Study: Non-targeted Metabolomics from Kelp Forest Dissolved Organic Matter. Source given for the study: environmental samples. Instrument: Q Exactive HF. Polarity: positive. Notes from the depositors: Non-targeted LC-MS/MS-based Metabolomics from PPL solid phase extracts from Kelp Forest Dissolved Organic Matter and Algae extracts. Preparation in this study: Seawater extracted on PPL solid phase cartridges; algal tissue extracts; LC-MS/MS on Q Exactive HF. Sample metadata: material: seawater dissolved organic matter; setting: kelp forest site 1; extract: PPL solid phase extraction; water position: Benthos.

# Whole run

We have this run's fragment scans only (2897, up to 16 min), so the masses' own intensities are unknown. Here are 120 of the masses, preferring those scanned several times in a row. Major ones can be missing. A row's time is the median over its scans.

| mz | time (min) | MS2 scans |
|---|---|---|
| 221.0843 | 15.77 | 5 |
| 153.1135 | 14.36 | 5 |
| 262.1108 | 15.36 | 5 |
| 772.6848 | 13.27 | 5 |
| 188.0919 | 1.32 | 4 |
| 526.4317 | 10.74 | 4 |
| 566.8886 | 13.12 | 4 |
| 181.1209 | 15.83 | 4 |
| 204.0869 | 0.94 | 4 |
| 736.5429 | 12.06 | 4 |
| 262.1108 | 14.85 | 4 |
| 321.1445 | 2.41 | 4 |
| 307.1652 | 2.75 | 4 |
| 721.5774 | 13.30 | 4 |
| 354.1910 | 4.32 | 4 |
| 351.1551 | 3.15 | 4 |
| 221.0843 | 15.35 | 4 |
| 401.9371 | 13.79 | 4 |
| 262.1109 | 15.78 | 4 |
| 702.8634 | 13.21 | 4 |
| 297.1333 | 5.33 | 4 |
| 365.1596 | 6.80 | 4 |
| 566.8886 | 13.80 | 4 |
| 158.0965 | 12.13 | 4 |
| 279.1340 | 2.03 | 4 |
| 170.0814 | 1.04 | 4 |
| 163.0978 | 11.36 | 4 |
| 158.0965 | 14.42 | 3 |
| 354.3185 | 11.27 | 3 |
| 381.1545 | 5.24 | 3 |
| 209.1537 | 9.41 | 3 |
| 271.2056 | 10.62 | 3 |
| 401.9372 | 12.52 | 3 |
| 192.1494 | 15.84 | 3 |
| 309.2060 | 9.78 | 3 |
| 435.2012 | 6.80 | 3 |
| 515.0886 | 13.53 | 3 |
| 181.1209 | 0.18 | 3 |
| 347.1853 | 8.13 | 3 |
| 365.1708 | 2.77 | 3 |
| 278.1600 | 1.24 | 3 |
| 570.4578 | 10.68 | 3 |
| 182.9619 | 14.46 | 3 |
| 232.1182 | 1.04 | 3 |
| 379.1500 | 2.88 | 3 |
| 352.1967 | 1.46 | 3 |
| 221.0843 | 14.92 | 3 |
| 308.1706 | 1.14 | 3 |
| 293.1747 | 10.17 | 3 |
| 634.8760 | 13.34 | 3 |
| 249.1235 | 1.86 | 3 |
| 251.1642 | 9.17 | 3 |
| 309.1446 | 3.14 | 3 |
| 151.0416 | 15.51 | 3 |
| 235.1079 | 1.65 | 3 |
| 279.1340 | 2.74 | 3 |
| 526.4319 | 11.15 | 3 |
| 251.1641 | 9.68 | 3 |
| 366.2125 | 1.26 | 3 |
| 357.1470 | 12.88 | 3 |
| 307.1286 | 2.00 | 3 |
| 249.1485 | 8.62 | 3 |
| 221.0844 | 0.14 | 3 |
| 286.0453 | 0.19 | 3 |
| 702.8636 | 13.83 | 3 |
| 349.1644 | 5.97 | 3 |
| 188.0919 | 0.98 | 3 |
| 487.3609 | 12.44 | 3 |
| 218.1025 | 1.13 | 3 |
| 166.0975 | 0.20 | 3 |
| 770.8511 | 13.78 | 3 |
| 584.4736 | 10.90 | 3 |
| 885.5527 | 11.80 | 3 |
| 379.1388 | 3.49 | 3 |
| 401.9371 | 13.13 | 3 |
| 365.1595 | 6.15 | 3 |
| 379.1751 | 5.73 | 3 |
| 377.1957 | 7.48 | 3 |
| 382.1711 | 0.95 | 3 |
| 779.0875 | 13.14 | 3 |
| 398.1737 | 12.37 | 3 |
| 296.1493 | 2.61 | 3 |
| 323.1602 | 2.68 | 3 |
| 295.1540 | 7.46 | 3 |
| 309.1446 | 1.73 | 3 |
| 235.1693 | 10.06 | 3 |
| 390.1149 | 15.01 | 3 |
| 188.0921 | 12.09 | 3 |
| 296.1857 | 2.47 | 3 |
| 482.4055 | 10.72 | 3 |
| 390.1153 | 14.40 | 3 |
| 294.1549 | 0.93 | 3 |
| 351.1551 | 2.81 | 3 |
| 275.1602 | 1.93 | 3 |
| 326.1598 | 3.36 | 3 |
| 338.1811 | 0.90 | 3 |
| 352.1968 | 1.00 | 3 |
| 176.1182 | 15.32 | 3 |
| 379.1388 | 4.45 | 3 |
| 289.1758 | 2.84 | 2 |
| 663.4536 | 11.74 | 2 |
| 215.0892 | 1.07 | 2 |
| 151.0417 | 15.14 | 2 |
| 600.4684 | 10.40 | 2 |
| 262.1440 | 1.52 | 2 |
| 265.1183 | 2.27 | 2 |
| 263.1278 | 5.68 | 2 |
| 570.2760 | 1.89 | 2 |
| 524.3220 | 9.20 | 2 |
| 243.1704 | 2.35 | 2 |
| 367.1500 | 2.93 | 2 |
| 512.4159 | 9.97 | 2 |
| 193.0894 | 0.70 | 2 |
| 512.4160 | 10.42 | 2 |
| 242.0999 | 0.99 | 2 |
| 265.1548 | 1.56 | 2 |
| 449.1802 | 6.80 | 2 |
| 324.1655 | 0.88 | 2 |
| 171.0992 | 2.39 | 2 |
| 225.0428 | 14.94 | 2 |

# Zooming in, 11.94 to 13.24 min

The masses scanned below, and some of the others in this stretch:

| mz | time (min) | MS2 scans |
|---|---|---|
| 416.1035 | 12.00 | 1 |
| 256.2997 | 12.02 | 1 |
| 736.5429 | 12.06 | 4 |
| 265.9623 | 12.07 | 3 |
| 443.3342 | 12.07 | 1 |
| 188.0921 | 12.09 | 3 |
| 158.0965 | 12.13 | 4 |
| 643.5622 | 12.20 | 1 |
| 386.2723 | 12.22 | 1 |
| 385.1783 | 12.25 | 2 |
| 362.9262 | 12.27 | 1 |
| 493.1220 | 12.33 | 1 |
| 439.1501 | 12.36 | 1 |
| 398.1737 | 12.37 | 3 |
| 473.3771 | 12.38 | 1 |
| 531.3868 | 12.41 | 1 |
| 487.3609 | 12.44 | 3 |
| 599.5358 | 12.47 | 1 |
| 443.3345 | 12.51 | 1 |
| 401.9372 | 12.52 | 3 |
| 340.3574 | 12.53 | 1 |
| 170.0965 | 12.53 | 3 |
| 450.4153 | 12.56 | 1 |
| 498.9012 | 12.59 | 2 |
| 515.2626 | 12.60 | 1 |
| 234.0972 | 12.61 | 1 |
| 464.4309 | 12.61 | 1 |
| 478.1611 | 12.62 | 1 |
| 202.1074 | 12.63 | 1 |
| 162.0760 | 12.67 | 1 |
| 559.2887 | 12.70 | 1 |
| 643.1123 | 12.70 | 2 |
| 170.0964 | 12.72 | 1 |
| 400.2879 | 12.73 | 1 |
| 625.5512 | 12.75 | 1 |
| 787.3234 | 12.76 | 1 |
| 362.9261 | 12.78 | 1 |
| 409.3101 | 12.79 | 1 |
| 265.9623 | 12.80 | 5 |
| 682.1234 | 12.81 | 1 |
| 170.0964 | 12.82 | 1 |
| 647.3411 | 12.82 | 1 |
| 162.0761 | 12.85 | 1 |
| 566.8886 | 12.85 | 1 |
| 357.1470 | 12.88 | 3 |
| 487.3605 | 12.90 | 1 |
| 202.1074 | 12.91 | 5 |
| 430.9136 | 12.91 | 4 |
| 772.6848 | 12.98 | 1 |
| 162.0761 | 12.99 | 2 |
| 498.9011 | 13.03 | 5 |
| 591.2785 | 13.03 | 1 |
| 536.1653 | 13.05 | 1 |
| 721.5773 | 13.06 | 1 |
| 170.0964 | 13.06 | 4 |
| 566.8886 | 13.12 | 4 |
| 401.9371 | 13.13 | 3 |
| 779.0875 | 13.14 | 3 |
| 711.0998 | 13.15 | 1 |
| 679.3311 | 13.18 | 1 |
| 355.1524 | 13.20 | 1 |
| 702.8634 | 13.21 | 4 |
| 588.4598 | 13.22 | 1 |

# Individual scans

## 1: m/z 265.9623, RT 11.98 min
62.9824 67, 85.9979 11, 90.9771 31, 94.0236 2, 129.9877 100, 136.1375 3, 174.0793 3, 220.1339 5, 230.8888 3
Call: Likely inorganic or metal-containing ion.

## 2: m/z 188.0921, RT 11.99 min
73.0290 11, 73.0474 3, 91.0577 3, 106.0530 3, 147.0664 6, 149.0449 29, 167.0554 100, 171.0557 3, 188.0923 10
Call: Likely siloxane background ion.

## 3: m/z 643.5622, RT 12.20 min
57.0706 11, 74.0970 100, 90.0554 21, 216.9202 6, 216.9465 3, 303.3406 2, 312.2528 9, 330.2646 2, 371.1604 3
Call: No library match. Candidate ion formulas, none certain: C37H75N2O6+, score 0.44. Low-mass fragments fit 90.0554 C3H8NO2+, 74.0970 C4H12N+.

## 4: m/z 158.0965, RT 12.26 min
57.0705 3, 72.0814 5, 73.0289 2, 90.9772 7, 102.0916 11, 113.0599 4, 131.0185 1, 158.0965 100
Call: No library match. No confident formula.

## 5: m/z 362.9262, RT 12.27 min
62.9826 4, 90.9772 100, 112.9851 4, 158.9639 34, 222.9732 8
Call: Likely salt cluster ion.

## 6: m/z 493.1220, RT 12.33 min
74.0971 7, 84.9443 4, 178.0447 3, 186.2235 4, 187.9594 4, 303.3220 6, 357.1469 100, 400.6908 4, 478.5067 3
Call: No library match. Candidate ion formulas, none certain: C23H22N2NaO9+, score 0.17.

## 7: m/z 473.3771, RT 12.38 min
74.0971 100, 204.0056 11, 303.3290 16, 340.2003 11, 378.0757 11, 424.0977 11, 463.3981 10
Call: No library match. Candidate ion formulas, none certain: C26H53N2O3S+, score 0.10. Low-mass fragments fit 74.0971 C4H12N+.

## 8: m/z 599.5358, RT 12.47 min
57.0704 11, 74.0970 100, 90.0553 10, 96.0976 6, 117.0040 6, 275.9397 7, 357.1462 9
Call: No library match. Candidate ion formulas, none certain: C35H71N2O5+, score 0.45. Low-mass fragments fit 90.0553 C3H8NO2+, 74.0970 C4H12N+, 57.0704 C4H9+.

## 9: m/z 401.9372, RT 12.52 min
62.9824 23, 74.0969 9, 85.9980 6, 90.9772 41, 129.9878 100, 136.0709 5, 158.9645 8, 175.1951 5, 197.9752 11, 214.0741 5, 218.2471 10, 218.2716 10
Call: Likely inorganic or metal-containing ion.

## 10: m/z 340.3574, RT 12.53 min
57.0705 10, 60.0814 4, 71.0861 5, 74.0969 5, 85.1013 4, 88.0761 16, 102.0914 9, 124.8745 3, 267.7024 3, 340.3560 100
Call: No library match. No confident formula. Low-mass fragments fit 102.0914 C5H12NO+, 88.0761 C4H10NO+, 85.1013 C6H13+, 74.0969 C4H12N+, 71.0861 C5H11+.

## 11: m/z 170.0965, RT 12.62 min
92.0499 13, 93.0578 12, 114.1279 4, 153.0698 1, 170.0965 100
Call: Composition C12H12N+; not identified further. Likely class: Benzene and substituted derivatives.
Peaks:
- 92.0499 = C6H6N+ (loss of C6H6)
- 93.0578 = C6H7N+•
- 153.0698 = C12H9+ (loss of NH3)
- 170.0965 = C12H12N+ precursor

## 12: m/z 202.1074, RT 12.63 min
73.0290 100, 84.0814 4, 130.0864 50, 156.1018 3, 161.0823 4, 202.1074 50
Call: Composition C9H16NO4+; not identified further. Likely class: Carboxylic acids and derivatives.
Peaks:
- 73.0290 = C3H5O2+ (loss of C6H11NO2)
- 130.0864 = C6H12NO2+ (loss of C3H4O2)
- 202.1074 = C9H16NO4+ precursor

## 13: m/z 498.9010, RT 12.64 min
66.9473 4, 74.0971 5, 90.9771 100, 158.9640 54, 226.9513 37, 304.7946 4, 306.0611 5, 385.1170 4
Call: Likely salt cluster ion.

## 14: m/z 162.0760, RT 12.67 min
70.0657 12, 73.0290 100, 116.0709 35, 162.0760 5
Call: Composition C6H12NO4+; not identified further.
Peaks:
- 70.0657 = C4H8N+ (loss of C2H4O4)
- 73.0290 = C3H5O2+ (loss of C3H7NO2)
- 116.0709 = C5H10NO2+ (loss of CH2O2)
- 162.0760 = C6H12NO4+ precursor

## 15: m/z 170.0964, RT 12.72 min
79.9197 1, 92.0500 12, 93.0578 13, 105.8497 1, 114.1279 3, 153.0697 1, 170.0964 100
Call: Composition C12H12N+; not identified further. Likely class: Benzene and substituted derivatives.
Peaks:
- 92.0500 = C6H6N+ (loss of C6H6)
- 93.0578 = C6H7N+•
- 153.0697 = C12H9+ (loss of NH3)
- 170.0964 = C12H12N+ precursor

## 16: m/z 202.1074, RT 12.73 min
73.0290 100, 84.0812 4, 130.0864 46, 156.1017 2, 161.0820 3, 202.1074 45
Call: Composition C9H16NO4+; not identified further. Likely class: Carboxylic acids and derivatives.
Peaks:
- 73.0290 = C3H5O2+ (loss of C6H11NO2)
- 130.0864 = C6H12NO2+ (loss of C3H4O2)
- 202.1074 = C9H16NO4+ precursor

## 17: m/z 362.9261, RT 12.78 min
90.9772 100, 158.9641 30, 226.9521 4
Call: Likely salt cluster ion.

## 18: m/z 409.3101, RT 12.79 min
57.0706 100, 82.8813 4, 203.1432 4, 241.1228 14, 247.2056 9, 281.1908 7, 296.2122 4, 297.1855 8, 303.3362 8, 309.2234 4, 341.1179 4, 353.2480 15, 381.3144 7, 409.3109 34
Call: C28H41O2+; most likely C28H40O2 as [M+H]+. No structure assigned.
Ranked candidates for C28H40O2 [M+H]+:
- 0.48 CC(C)(C)C1=CC(=C2C=C(C(C)(C)C)C(=O)C(C(C)(C)C)=C2)C=C(C(C)(C)C)C1=O
- 0.08 CC(C)(C)C1=CC(=C2C=C(C(C)(C)C)C=C(C(C)(C)C)C2=O)C(=O)C(C(C)(C)C)=C1
- 0.05 CC(C)(C)C1=CC(=O)C=C(C(C)(C)C)C1=C1C(C(C)(C)C)=CC(=O)C=C1C(C)(C)C
- 0.05 CC(C)(C)C1=CC(=C2C=C(C(C)(C)C)C(=O)C(C(C)(C)C)=C2)C(=O)C(C(C)(C)C)=C1
- 0.04 CC(C)CC1=CC(=C2C=C(C(C)(C)C)C(=O)C(C(C)(C)C)=C2)C=C(CC(C)C)C1=O
- 0.30 not listed
Peaks:
- 57.0706 = C4H9+
- 203.1432 = C14H19O+
- 241.1228 = C16H17O2+ (loss of C12H24)
- 247.2056 = C17H27O+ (loss of C11H14O)
- 281.1908 = C20H25O+ (loss of C8H16O)
- 297.1855 = C20H25O2+ (loss of C8H16)
- 353.2480 = C24H33O2+ (loss of C4H8)
- 409.3109 = C28H41O2+ precursor

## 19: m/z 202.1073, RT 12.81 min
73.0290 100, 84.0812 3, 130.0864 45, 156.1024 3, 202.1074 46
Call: Composition C9H16NO4+; not identified further. Likely class: Carboxylic acids and derivatives.
Peaks:
- 73.0290 = C3H5O2+ (loss of C6H11NO2)
- 130.0864 = C6H12NO2+ (loss of C3H4O2)
- 202.1074 = C9H16NO4+ precursor

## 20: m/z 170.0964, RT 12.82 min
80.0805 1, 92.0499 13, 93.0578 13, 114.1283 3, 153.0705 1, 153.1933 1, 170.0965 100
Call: Composition C12H12N+; not identified further. Likely class: Benzene and substituted derivatives.
Peaks:
- 92.0499 = C6H6N+ (loss of C6H6)
- 93.0578 = C6H7N+•
- 153.0705 = C12H9+ (loss of NH3)
- 170.0965 = C12H12N+ precursor

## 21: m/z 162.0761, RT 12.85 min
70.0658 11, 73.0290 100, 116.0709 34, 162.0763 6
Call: Composition C6H12NO4+; not identified further.
Peaks:
- 70.0658 = C4H8N+ (loss of C2H4O4)
- 73.0290 = C3H5O2+ (loss of C3H7NO2)
- 116.0709 = C5H10NO2+ (loss of CH2O2)
- 162.0763 = C6H12NO4+ precursor

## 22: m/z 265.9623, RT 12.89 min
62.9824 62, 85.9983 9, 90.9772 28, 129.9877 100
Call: Likely inorganic or metal-containing ion.

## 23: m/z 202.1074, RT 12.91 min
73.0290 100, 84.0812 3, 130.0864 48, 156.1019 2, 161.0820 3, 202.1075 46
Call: Composition C9H16NO4+; not identified further. Likely class: Carboxylic acids and derivatives.
Peaks:
- 73.0290 = C3H5O2+ (loss of C6H11NO2)
- 130.0864 = C6H12NO2+ (loss of C3H4O2)
- 202.1075 = C9H16NO4+ precursor

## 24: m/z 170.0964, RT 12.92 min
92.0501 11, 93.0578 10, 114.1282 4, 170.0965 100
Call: Composition C12H12N+; not identified further. Likely class: Benzene and substituted derivatives.
Peaks:
- 92.0501 = C6H6N+ (loss of C6H6)
- 93.0578 = C6H7N+•
- 170.0965 = C12H12N+ precursor

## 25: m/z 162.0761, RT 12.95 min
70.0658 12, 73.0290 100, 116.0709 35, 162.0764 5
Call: Composition C6H12NO4+; not identified further.
Peaks:
- 70.0658 = C4H8N+ (loss of C2H4O4)
- 73.0290 = C3H5O2+ (loss of C3H7NO2)
- 116.0709 = C5H10NO2+ (loss of CH2O2)
- 162.0764 = C6H12NO4+ precursor

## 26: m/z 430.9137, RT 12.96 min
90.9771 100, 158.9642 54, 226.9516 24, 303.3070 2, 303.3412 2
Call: Likely salt cluster ion.

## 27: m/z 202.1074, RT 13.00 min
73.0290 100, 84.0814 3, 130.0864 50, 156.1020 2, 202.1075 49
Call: Composition C9H16NO4+; not identified further. Likely class: Carboxylic acids and derivatives.
Peaks:
- 73.0290 = C3H5O2+ (loss of C6H11NO2)
- 130.0864 = C6H12NO2+ (loss of C3H4O2)
- 202.1075 = C9H16NO4+ precursor

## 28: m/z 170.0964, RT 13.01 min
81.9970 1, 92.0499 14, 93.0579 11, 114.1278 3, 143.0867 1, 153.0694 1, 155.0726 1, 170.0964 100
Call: Composition C12H12N+; not identified further. Likely class: Benzene and substituted derivatives.
Peaks:
- 92.0499 = C6H6N+ (loss of C6H6)
- 93.0579 = C6H7N+•
- 143.0867 = C11H11+ (loss of HCN)
- 153.0694 = C12H9+ (loss of NH3)
- 170.0964 = C12H12N+ precursor

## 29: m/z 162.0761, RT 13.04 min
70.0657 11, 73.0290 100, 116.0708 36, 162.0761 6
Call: Composition C6H12NO4+; not identified further.
Peaks:
- 70.0657 = C4H8N+ (loss of C2H4O4)
- 73.0290 = C3H5O2+ (loss of C3H7NO2)
- 116.0708 = C5H10NO2+ (loss of CH2O2)
- 162.0761 = C6H12NO4+ precursor

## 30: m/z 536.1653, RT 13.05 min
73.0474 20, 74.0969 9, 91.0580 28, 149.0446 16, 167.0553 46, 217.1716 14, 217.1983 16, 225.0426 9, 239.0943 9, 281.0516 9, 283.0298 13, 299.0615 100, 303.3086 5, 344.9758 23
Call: Likely siloxane background ion.

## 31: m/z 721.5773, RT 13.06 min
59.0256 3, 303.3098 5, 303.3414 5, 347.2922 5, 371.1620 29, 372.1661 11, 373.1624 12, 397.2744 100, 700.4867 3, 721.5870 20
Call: C42H82NaO5S+; most likely C42H82O5S as [M+Na]+. No structure assigned. Another ion of the same compound would help confirm this.
Peaks:
- 347.2922 = C21H40NaO2+
- 397.2744 = C21H42NaO3S+
- 721.5870 = C42H82NaO5S+ precursor

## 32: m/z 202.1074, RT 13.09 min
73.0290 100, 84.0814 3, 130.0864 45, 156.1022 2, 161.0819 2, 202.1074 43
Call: Composition C9H16NO4+; not identified further. Likely class: Carboxylic acids and derivatives.
Peaks:
- 73.0290 = C3H5O2+ (loss of C6H11NO2)
- 130.0864 = C6H12NO2+ (loss of C3H4O2)
- 202.1074 = C9H16NO4+ precursor

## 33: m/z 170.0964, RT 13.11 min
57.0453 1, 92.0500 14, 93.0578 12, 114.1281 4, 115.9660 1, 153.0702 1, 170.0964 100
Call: Composition C12H12N+; not identified further. Likely class: Benzene and substituted derivatives.
Peaks:
- 92.0500 = C6H6N+ (loss of C6H6)
- 93.0578 = C6H7N+•
- 153.0702 = C12H9+ (loss of NH3)
- 170.0964 = C12H12N+ precursor

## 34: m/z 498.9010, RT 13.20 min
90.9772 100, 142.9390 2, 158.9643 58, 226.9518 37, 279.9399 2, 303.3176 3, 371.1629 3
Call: Likely salt cluster ion.

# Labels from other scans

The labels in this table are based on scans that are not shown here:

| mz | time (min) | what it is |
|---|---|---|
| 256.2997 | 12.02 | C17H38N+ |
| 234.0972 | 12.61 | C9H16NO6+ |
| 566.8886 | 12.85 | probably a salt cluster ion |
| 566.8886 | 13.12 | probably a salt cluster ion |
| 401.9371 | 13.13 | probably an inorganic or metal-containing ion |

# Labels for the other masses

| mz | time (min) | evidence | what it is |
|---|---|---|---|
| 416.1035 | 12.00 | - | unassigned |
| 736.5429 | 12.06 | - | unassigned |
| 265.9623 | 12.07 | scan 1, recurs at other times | probably an inorganic or metal-containing ion (perhaps background, or a peak's tail) |
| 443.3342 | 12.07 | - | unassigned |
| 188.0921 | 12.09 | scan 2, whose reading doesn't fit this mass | unassigned |
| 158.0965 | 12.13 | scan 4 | unassigned |
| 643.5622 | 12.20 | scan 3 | unassigned |
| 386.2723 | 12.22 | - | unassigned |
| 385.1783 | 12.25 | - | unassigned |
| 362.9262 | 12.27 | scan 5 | probably a salt cluster ion |
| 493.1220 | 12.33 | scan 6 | unassigned |
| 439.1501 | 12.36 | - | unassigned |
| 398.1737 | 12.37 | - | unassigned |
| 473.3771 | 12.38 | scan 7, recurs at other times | unassigned (perhaps background, or a peak's tail) |
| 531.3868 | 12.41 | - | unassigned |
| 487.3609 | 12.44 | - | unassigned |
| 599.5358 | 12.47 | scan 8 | unassigned |
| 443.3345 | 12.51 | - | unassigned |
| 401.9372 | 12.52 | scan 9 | probably an inorganic or metal-containing ion |
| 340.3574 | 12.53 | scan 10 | unassigned |
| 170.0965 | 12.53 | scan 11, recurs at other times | C12H12N+ (perhaps background, or a peak's tail) |
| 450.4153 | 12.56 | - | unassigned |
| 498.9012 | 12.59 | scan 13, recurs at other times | probably a salt cluster ion (perhaps background, or a peak's tail) |
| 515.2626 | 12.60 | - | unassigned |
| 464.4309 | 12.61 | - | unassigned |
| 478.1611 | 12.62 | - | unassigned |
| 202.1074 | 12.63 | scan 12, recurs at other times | C9H16NO4+ (perhaps background, or a peak's tail) |
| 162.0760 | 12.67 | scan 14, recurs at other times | C6H12NO4+ (perhaps background, or a peak's tail) |
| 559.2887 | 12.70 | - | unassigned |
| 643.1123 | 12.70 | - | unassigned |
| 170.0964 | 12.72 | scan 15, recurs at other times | C12H12N+ (perhaps background, or a peak's tail) |
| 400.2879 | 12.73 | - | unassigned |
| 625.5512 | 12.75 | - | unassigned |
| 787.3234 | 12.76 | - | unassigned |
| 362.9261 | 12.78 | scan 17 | probably a salt cluster ion |
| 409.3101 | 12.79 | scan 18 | probably C28H40O2 [M+H]+ |
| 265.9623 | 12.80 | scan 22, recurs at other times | probably an inorganic or metal-containing ion (perhaps background, or a peak's tail) |
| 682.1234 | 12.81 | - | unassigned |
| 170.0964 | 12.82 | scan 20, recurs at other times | C12H12N+ (perhaps background, or a peak's tail) |
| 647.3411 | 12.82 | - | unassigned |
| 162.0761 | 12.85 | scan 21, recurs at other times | C6H12NO4+ (perhaps background, or a peak's tail) |
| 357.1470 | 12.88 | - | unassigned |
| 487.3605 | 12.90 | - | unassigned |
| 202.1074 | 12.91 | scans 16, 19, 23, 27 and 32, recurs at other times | C9H16NO4+ (perhaps background, or a peak's tail) |
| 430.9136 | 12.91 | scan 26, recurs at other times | probably a salt cluster ion (perhaps background, or a peak's tail) |
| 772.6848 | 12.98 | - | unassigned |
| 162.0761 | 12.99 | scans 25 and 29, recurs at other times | C6H12NO4+ (perhaps background, or a peak's tail) |
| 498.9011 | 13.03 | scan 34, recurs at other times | probably a salt cluster ion (perhaps background, or a peak's tail) |
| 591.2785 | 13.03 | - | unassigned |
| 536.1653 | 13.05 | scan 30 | probably a siloxane background ion |
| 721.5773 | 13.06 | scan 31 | probably C42H82O5S [M+Na]+ |
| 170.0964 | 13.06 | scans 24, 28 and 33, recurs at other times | C12H12N+ (perhaps background, or a peak's tail) |
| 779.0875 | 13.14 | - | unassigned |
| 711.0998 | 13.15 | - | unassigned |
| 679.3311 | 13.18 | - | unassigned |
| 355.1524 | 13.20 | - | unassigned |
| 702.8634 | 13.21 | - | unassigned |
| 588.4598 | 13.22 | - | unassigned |